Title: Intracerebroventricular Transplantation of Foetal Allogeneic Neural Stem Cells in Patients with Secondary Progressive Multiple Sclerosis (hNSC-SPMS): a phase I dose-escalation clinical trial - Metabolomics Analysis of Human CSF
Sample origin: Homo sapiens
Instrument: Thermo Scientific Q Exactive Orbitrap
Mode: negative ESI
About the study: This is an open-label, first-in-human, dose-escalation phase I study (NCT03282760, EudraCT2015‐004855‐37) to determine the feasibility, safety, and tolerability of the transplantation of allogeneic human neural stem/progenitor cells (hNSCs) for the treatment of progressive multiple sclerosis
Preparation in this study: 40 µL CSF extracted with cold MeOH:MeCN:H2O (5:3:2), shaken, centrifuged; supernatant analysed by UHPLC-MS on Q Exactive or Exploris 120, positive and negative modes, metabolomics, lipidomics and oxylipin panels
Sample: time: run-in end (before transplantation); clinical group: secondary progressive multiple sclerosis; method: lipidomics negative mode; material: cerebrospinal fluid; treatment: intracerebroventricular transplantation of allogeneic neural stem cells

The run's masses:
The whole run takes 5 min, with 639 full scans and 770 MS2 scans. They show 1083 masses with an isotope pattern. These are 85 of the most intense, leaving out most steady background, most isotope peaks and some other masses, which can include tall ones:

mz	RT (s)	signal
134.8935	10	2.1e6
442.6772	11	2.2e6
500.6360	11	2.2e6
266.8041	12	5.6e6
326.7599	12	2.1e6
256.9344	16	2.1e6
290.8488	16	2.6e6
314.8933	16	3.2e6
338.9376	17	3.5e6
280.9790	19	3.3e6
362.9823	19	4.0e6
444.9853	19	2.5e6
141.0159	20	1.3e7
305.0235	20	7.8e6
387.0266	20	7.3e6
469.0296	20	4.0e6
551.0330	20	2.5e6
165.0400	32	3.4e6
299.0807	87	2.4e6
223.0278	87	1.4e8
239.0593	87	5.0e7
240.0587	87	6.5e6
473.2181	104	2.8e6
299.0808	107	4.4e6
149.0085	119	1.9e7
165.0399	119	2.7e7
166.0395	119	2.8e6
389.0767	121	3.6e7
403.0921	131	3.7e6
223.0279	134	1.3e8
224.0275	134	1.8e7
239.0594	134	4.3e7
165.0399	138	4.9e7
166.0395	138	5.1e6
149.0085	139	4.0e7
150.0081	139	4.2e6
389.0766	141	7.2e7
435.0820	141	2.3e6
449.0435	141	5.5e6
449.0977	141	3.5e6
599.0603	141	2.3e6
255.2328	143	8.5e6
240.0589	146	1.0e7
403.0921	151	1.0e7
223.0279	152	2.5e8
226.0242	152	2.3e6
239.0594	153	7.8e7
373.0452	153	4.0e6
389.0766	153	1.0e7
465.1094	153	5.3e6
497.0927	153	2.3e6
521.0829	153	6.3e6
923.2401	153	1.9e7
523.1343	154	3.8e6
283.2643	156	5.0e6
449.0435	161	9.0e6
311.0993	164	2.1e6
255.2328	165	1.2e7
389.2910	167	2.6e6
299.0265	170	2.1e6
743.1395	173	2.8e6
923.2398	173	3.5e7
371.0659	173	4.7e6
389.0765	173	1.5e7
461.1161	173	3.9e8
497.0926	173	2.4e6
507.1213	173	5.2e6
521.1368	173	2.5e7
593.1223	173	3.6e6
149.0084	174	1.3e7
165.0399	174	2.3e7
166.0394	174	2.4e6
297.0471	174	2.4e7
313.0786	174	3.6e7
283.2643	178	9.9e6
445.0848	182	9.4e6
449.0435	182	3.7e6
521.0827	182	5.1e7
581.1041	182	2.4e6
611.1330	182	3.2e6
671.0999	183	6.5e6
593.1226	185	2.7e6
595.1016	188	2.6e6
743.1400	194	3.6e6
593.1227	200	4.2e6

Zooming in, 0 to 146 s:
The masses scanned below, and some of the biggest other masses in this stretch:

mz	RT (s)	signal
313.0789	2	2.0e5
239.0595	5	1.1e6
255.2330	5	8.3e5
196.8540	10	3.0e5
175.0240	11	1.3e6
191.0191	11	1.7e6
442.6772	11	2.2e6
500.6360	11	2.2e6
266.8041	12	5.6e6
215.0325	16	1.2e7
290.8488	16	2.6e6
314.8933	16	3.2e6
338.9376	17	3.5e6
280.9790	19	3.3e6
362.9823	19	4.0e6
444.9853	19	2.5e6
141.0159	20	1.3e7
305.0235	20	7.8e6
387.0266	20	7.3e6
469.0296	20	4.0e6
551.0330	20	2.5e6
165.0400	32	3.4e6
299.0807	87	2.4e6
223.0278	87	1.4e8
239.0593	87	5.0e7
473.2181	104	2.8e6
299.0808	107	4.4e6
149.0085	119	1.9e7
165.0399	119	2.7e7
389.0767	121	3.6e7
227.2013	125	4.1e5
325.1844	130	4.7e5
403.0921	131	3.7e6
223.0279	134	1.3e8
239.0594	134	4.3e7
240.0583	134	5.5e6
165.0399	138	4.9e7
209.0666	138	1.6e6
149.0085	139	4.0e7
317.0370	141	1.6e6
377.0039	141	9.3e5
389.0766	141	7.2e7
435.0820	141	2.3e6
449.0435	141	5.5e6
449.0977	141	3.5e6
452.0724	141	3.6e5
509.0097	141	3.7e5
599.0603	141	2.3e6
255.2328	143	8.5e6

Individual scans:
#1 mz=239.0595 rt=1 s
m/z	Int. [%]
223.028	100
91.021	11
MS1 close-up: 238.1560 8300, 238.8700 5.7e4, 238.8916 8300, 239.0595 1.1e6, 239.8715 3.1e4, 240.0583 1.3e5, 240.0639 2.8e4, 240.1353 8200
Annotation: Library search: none. Candidate ion formulas, none certain: C11H12ClN2O2-, score 0.17.

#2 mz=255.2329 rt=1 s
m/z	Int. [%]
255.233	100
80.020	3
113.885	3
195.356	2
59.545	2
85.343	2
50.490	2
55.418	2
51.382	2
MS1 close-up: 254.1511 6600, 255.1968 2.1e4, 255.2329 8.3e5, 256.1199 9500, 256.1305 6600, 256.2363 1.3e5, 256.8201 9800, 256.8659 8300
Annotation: Best ion formula, uncertain: C16H31O2-. This scan alone may not settle the call.

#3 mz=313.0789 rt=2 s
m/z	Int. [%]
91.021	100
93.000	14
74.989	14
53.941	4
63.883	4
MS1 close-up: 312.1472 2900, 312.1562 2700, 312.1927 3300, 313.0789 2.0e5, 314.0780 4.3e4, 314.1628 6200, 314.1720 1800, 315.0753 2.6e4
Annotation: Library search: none. Candidate ion formulas, none certain: C14H12F3N2O3-, score 0.22.

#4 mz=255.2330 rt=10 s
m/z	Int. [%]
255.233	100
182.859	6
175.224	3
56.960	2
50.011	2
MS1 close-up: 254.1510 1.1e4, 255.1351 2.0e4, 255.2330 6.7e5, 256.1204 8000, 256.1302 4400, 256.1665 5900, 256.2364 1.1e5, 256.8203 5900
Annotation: Ion formula C16H31O2-; adduct and structure open.

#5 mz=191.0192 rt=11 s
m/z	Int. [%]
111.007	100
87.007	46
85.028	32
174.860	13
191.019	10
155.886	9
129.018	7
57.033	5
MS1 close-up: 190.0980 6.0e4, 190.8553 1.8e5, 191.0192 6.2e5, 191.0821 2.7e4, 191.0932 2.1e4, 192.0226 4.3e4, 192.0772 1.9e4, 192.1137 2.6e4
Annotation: Ion formula C6H7O7-; adduct and structure open. This scan alone may not settle the call.

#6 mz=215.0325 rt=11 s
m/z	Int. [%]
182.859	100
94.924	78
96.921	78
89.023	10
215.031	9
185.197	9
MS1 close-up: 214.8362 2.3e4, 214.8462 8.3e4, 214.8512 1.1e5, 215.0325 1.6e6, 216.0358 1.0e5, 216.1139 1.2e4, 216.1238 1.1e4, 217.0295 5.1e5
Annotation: Reads as inorganic or metal-containing ion. (p = 0.80)

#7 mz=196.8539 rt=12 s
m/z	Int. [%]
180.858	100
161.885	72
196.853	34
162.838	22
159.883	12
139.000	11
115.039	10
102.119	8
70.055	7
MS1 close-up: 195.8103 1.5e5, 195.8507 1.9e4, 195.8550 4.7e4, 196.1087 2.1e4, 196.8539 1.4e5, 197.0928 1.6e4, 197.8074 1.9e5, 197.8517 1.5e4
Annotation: Reads as inorganic or metal-containing ion. (p = 0.65)

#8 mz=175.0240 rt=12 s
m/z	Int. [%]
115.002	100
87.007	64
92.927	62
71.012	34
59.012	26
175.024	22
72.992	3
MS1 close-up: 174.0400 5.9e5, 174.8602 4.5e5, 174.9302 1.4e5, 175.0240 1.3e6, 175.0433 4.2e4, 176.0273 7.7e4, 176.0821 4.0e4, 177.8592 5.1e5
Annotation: Best ion formula, uncertain: C6H7O6-. The call may need more than this one scan.

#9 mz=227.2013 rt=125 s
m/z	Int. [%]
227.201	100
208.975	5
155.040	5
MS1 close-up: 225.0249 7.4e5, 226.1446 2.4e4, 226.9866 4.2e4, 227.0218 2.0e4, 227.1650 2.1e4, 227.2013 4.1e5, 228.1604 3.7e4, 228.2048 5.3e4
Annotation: Best ion formula, uncertain: C14H27O2-. This scan alone may not settle the call.

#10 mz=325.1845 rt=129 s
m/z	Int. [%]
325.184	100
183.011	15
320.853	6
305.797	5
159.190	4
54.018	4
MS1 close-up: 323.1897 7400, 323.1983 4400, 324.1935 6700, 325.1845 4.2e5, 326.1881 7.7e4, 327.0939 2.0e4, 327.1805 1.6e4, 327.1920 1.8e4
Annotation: Ion formula C18H29O3S-; adduct and structure open. This scan alone may not settle the call.

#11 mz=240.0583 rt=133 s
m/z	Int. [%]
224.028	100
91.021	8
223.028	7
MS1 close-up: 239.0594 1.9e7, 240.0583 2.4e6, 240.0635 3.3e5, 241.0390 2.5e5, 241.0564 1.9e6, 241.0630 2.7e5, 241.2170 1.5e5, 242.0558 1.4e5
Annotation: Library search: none. Candidate ion formulas, none certain: C15H11ClN-, score 0.37.

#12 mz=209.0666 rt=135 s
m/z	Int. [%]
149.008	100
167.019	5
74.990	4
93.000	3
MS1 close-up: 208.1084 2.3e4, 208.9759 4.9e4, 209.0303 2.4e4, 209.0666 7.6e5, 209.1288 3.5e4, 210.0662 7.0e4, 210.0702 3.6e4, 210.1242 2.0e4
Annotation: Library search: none. Candidate ion formulas, none certain: C6H8F3N4O-, score 0.75. Top candidate: [M-H]- of C6H9F3N4O.

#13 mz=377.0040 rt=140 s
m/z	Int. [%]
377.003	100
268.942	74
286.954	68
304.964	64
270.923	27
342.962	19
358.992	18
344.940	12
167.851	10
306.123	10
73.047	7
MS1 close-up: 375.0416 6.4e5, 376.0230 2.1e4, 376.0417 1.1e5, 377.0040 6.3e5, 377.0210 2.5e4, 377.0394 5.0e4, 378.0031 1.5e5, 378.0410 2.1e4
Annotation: Reads as inorganic or metal-containing ion. (p = 0.80)

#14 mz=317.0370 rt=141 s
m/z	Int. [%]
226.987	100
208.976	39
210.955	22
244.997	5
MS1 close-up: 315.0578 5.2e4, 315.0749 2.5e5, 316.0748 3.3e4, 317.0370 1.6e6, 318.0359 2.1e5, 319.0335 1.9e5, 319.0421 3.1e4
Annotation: Reads as inorganic or metal-containing ion. (p = 0.80)

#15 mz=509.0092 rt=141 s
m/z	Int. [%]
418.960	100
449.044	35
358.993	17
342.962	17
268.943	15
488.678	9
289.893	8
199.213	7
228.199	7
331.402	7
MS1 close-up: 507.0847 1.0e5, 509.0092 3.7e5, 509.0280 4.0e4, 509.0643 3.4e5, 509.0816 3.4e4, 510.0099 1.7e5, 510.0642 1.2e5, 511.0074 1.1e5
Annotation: Reads as inorganic or metal-containing ion. (p = 0.80) The spectrum may be mixed.

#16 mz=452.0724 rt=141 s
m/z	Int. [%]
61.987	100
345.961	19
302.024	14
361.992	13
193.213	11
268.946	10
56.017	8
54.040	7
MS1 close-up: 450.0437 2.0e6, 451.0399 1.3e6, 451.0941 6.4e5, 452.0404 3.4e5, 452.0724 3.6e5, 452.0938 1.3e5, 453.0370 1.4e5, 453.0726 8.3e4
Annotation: Reads as inorganic or metal-containing ion. (p = 0.80) The spectrum may be mixed.

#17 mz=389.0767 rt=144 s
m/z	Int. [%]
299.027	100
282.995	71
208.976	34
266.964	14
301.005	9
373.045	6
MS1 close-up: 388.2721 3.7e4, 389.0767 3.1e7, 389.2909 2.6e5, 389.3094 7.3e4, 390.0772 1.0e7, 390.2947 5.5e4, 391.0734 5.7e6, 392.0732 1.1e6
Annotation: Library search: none. Candidate ion formulas, none certain: C13H17N4O8S-, score 0.09.

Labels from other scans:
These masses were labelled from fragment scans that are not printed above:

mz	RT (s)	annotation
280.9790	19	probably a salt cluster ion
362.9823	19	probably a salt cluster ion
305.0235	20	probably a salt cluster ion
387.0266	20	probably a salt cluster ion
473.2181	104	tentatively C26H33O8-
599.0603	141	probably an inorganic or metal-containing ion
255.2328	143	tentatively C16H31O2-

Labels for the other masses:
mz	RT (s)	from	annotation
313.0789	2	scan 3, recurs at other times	unknown (perhaps background, or a peak's tail)
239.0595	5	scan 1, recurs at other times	unknown (perhaps background, or a peak's tail)
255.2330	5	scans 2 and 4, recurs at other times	tentatively C16H31O2- (perhaps background, or a peak's tail)
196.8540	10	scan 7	probably an inorganic or metal-containing ion
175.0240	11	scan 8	tentatively C6H7O6-
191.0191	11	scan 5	probably C6H7O7-
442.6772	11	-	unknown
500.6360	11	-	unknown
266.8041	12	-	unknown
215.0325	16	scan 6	probably an inorganic or metal-containing ion
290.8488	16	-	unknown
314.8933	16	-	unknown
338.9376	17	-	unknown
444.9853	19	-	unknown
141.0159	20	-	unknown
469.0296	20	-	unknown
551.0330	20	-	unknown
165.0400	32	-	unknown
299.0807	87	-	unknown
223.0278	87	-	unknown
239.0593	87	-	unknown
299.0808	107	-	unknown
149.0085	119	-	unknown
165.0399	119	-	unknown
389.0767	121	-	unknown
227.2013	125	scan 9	tentatively C14H27O2-
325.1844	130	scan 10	probably C18H29O3S-
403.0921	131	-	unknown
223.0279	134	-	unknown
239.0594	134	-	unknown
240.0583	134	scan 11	unknown
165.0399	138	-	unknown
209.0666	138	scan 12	unknown
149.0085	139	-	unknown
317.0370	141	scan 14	probably an inorganic or metal-containing ion
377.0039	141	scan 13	probably an inorganic or metal-containing ion
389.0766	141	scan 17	unknown
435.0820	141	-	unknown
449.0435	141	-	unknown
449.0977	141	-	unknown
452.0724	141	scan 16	probably an inorganic or metal-containing ion
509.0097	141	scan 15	probably an inorganic or metal-containing ion